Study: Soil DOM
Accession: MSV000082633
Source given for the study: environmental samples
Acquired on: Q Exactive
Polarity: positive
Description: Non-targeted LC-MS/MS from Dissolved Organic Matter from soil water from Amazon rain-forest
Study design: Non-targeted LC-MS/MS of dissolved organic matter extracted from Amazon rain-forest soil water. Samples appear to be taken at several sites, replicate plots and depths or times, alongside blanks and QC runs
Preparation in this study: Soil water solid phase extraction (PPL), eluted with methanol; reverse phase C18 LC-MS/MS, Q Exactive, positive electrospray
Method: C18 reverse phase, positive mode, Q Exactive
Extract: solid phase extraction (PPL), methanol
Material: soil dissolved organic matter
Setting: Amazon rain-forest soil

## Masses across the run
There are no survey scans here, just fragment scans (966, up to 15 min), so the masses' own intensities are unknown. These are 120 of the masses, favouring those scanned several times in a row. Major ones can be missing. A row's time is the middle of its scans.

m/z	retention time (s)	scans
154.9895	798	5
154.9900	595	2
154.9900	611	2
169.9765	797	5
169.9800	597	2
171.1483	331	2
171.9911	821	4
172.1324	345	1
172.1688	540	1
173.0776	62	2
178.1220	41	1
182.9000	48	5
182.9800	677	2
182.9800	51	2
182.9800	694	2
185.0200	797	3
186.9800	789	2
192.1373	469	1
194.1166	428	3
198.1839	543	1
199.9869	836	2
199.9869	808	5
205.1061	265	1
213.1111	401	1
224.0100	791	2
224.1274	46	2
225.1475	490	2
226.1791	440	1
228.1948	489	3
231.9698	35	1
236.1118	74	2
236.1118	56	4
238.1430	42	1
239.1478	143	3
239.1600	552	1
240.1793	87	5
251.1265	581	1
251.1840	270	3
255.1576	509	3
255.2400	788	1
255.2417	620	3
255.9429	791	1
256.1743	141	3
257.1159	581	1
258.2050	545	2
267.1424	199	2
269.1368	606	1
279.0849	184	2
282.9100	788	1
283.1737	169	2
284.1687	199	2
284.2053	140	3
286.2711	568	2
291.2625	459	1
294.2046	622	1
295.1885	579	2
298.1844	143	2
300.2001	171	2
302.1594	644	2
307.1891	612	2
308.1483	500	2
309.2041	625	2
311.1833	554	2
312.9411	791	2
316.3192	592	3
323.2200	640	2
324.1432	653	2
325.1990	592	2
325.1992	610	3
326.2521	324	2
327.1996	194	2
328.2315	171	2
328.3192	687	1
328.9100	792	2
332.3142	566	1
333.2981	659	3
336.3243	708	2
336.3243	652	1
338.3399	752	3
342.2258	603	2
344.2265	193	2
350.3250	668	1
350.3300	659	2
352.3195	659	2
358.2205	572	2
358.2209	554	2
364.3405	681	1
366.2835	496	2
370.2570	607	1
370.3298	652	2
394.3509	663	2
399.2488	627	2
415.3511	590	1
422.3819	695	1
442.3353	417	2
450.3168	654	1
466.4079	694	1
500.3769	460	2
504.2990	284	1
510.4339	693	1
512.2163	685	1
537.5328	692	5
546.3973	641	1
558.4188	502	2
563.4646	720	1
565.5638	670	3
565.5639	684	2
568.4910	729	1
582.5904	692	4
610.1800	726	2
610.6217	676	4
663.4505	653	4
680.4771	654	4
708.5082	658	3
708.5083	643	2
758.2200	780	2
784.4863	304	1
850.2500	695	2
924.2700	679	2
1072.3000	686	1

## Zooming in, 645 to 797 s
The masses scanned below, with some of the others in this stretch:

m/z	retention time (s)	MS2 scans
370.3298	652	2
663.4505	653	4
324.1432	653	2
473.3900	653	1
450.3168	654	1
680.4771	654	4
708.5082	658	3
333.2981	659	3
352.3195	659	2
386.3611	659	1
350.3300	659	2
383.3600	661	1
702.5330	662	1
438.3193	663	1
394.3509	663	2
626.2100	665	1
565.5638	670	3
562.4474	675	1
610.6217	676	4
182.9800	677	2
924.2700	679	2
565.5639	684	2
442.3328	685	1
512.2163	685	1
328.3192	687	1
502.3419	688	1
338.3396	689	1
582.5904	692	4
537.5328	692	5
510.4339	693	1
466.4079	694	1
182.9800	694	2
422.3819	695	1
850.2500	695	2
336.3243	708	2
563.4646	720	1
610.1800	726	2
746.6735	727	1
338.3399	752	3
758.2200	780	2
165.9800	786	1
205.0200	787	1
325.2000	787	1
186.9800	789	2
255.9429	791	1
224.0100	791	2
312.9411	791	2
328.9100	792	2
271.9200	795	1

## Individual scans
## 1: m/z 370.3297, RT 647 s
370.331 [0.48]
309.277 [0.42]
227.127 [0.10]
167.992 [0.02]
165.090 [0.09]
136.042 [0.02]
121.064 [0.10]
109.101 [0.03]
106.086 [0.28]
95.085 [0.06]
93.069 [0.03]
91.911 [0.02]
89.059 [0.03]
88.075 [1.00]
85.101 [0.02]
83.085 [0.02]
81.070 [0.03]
Tentatively the lipid FA 18:1 amide of diethanolamine (C22H43NO3, [M+H]+). Confidence 0.58.
Peak formulas, by exact mass:
  88.075 = C4H10NO+
  95.085 = C7H11+
  106.086 = C4H12NO2+
  121.064 = C8H9O+
  165.090 = C10H13O2+
  309.277 = C20H37O2+ loss of C2H7NO
  370.331 = C22H44NO3+ precursor

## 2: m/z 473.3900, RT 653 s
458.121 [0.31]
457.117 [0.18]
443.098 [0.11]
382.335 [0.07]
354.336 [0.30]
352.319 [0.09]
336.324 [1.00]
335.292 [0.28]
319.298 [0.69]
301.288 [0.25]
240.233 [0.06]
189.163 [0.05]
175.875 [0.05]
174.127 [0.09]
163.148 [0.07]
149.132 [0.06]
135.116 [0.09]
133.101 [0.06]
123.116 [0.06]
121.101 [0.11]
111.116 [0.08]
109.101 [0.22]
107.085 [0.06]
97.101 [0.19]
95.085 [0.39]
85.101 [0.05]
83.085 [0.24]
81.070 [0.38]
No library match. No confident formula. Low-mass fragments fit 174.127 C12H16N+, 163.148 C12H19+, 149.132 C11H17+, 135.116 C10H15+, 133.101 C10H13+, 123.116 C9H15+, 121.101 C9H13+, 111.116 C8H15+, 109.101 C8H13+, 107.085 C8H11+, 97.101 C7H13+, 95.085 C7H11+, 85.101 C6H13+, 83.085 C6H11+, 81.070 C6H9+.

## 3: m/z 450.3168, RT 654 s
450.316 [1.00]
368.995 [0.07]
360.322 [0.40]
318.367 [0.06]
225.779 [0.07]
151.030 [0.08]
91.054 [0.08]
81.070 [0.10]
Best ion formula, uncertain: C24H45NNaO5+. Confidence 0.73.
Peak formulas, by exact mass:
  81.070 = C6H9+
  91.054 = C7H7+
  360.322 = C22H43NNaO+ loss of C2H2O4
  450.316 = C24H45NNaO5+ precursor

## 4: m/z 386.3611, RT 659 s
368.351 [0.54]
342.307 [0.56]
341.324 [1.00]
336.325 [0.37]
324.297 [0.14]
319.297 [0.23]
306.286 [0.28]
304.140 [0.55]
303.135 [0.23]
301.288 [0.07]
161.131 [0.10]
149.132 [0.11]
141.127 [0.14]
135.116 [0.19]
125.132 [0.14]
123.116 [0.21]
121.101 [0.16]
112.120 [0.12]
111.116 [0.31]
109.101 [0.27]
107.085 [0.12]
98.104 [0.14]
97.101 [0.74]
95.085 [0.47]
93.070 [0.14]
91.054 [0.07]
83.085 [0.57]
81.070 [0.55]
Best ion formula, uncertain: C23H48NO3+. Confidence 0.84.
Peak formulas, by exact mass:
  81.070 = C6H9+
  83.085 = C6H11+
  91.054 = C7H7+
  93.070 = C7H9+
  95.085 = C7H11+
  97.101 = C7H13+
  107.085 = C8H11+
  109.101 = C8H13+
  111.116 = C8H15+
  121.101 = C9H13+
  123.116 = C9H15+
  125.132 = C9H17+
  135.116 = C10H15+
  141.127 = C9H17O+
  149.132 = C11H17+
  161.131 = C12H17+
  301.288 = C22H37+
  336.325 = C22H42NO+
  368.351 = C23H46NO2+ loss of H2O

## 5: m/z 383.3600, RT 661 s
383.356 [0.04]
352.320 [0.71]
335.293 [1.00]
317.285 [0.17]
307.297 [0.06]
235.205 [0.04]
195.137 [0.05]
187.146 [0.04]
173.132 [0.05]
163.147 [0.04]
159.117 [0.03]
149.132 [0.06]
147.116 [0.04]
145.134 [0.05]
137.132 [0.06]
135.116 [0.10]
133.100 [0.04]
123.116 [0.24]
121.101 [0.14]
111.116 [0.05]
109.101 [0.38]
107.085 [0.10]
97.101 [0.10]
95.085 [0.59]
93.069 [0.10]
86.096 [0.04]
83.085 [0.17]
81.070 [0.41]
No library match. No confident formula. Low-mass fragments fit 149.132 C11H17+, 137.132 C10H17+, 135.116 C10H15+, 123.116 C9H15+, 121.101 C9H13+, 109.101 C8H13+, 107.085 C8H11+, 97.101 C7H13+, 95.085 C7H11+, 93.069 C7H9+, 83.085 C6H11+, 81.070 C6H9+.

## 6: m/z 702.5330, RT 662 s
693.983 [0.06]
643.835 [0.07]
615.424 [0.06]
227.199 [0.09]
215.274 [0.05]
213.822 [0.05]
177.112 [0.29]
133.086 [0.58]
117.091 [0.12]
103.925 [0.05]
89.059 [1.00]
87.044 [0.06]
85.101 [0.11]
Likely formula C35H72O12 ([M+NH4]+, ion C35H76NO12+). Confidence 0.77.
Structure candidates for C35H72O12 [M+NH4]+, most likely first:
  CCCCCCCCCCCCCOCCOCCOCCOCCOCCOCCOCCOCCOCCOCCOCCO 0.47
  CC(C)CCCCCCCCCCOCCOCCOCCOCCOCCOCCOCCOCCOCCOCCOCCO 0.04
  other 0.49
Peak formulas, by exact mass:
  85.101 = C6H13+
  87.044 = C4H7O2+
  89.059 = C4H9O2+
  117.091 = C6H13O2+
  133.086 = C6H13O3+
  177.112 = C8H17O4+
  227.199 = C14H27O2+

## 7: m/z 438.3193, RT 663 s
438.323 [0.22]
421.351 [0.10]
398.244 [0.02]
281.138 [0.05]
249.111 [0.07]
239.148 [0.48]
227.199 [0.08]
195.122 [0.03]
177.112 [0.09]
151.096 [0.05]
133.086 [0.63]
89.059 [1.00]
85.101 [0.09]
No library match. No confident formula. Low-mass fragments fit 133.086 C6H13O3+, 89.059 C4H9O2+, 85.101 C6H13+.

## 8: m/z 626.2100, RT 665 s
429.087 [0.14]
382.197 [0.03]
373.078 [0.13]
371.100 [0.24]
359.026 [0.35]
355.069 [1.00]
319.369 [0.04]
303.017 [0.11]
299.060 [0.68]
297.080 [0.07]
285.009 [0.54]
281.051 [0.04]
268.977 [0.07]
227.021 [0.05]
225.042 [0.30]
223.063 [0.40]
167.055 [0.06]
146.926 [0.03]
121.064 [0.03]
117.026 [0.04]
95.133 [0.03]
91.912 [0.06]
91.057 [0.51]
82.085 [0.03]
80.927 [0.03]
Likely siloxane background ion. Confidence 0.95.

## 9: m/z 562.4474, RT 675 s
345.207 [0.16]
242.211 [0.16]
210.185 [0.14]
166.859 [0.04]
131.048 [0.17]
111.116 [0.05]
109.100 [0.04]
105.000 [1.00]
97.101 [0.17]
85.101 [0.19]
Likely formula C31H60O5S ([M+NH4]+, ion C31H64NO5S+). Confidence 0.80.
Peak formulas, by exact mass:
  85.101 = C6H13+
  97.101 = C7H13+
  105.000 = C3H5O2S+
  109.100 = C8H13+
  111.116 = C8H15+
  131.048 = C9H7O+
  210.185 = C13H24NO+
  242.211 = C14H28NO2+

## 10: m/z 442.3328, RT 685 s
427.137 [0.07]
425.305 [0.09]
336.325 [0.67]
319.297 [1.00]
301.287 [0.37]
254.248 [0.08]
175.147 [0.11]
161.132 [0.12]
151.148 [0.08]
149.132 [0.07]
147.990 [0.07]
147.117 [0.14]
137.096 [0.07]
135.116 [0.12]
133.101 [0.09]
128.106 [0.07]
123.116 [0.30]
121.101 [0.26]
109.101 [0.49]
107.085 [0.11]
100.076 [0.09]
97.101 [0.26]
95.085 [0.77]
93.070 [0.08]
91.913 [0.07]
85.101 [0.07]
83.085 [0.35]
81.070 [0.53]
Best ion formula, uncertain: C25H48NO3S+. A better scan would help confirm this. Confidence 0.73.
Peak formulas, by exact mass:
  81.070 = C6H9+
  83.085 = C6H11+
  85.101 = C6H13+
  93.070 = C7H9+
  95.085 = C7H11+
  97.101 = C7H13+
  100.076 = C5H10NO+
  107.085 = C8H11+
  109.101 = C8H13+
  121.101 = C9H13+
  123.116 = C9H15+
  128.106 = C7H14NO+
  133.101 = C10H13+
  135.116 = C10H15+
  137.096 = C9H13O+
  147.117 = C11H15+
  149.132 = C11H17+
  151.148 = C11H19+
  161.132 = C12H17+
  175.147 = C13H19+
  254.248 = C16H32NO+ loss of C9H16O2S
  301.287 = C22H37+
  319.297 = C22H39O+ loss of C3H9NO2S
  336.325 = C22H42NO+ loss of C3H6O2S
  425.305 = C25H45O3S+ loss of NH3

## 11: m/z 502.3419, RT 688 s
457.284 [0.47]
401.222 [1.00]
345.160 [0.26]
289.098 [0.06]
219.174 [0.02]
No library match. Candidate ion formulas, none certain: C30H49NO3P+, score 0.19. Mass differences fit C2H7N to 457.284.

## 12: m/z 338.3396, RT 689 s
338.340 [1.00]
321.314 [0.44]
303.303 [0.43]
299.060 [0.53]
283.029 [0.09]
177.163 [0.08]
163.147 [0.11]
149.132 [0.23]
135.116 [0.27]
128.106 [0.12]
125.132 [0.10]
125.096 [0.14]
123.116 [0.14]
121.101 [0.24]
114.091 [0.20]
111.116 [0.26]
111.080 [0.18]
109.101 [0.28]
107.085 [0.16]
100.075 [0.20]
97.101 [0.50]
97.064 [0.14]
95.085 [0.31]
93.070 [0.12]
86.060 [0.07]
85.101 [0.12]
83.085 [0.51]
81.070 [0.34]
Ion formula C22H44NO+; adduct and structure open. Confidence 1.00.
Peak formulas, by exact mass:
  81.070 = C6H9+
  83.085 = C6H11+
  85.101 = C6H13+
  86.060 = C4H8NO+
  93.070 = C7H9+
  95.085 = C7H11+
  97.064 = C6H9O+
  97.101 = C7H13+
  100.075 = C5H10NO+
  107.085 = C8H11+
  109.101 = C8H13+
  111.080 = C7H11O+
  111.116 = C8H15+
  114.091 = C6H12NO+
  121.101 = C9H13+
  123.116 = C9H15+
  125.096 = C8H13O+
  125.132 = C9H17+
  128.106 = C7H14NO+
  135.116 = C10H15+
  149.132 = C11H17+
  163.147 = C12H19+
  177.163 = C13H21+
  303.303 = C22H39+ loss of H2O + NH3
  321.314 = C22H41O+ loss of NH3
  338.340 = C22H44NO+ precursor

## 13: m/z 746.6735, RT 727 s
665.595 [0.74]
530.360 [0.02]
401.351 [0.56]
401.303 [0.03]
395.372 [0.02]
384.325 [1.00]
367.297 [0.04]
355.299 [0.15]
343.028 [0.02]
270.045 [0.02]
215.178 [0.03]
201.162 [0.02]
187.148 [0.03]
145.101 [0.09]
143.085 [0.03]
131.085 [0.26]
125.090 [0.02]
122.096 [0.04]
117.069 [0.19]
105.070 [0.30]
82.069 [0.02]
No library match. Candidate ion formulas, none certain: C46H88N3O4+, score 0.38. Low-mass fragments fit 145.101 C11H13+, 131.085 C10H11+, 117.069 C9H9+, 105.070 C8H9+.

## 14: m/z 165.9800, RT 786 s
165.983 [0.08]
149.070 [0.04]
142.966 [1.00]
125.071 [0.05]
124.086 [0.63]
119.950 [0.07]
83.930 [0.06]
Reads as iron adduct ion (FeC3H7N2ONa+). Confidence 0.96.

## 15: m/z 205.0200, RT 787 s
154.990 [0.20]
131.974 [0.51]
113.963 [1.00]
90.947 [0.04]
Likely inorganic or metal-containing ion. Confidence 0.80.

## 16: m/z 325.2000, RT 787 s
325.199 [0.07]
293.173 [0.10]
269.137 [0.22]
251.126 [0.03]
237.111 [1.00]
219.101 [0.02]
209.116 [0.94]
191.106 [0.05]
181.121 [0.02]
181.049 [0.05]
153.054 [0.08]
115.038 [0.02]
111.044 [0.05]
Likely formula C18H28O5 ([M+H]+, ion C18H29O5+). Confidence 0.84.
Peak formulas, by exact mass:
  111.044 = C6H7O2+
  153.054 = C8H9O3+ loss of C10H20O2
  181.049 = C9H9O4+ loss of C9H20O
  191.106 = C12H15O2+ loss of C6H14O3
  209.116 = C12H17O3+ loss of C6H12O2
  237.111 = C13H17O4+ loss of C5H12O
  269.137 = C14H21O5+ loss of C4H8
  293.173 = C17H25O4+ loss of CH4O
  325.199 = C18H29O5+ precursor

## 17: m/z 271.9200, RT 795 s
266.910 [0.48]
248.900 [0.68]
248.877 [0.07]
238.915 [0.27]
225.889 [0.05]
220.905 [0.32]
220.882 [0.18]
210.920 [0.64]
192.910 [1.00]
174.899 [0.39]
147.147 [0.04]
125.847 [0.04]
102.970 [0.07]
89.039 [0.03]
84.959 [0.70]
Likely inorganic or metal-containing ion. Confidence 0.80.

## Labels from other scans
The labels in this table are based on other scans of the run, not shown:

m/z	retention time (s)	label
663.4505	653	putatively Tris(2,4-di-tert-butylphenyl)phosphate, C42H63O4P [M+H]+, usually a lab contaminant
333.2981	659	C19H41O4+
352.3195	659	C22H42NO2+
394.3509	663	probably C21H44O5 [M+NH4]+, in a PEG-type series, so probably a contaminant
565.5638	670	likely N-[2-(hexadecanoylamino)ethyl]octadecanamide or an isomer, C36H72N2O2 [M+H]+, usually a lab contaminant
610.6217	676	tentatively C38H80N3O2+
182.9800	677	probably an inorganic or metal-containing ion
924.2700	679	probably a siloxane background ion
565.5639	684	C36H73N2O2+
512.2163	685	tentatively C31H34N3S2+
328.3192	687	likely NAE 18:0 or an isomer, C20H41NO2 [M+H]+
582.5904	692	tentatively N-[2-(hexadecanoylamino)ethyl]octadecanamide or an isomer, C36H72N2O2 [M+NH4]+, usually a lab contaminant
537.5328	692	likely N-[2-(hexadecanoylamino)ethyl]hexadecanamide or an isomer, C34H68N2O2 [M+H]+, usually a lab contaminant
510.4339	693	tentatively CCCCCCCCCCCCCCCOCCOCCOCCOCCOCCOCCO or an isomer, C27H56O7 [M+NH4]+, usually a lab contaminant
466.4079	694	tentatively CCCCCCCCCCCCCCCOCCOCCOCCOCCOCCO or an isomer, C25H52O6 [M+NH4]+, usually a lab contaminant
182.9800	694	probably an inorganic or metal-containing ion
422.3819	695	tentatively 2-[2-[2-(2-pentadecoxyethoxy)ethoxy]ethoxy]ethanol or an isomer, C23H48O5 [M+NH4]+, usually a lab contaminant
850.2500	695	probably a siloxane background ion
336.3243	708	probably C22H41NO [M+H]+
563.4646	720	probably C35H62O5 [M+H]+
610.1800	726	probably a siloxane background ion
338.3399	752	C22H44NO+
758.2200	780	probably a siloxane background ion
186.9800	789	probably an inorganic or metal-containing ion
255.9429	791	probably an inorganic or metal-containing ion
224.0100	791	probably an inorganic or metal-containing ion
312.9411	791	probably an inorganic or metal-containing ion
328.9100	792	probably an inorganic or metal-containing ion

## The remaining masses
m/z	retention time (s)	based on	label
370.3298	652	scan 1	tentatively FA 18:1 amide of diethanolamine, C22H43NO3 [M+H]+, usually a lab contaminant
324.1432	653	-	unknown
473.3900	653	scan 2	unknown
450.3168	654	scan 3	tentatively C24H45NNaO5+
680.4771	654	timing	probably [M+NH4]+ of the molecule that gives 663.4505 (putatively Tris(2,4-di-tert-butylphenyl)phosphate), usually a lab contaminant
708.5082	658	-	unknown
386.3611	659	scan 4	tentatively C23H48NO3+
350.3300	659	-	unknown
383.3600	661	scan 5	unknown
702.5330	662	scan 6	probably C35H72O12 [M+NH4]+
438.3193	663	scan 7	unknown
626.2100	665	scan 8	probably a siloxane background ion
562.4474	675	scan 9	probably C31H60O5S [M+NH4]+
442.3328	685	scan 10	tentatively C25H48NO3S+
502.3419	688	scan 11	unknown
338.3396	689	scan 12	C22H44NO+
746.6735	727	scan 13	unknown
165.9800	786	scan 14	probably an iron adduct ion
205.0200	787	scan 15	probably an inorganic or metal-containing ion
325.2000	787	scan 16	probably C18H28O5 [M+H]+
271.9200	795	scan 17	probably an inorganic or metal-containing ion

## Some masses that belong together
- At 653 s, 2 masses probably come from one molecule, putatively Tris(2,4-di-tert-butylphenyl)phosphate (C42H63O4P), usually a lab contaminant: 663.4505 [M+H]+ and 680.4771 [M+NH4]+.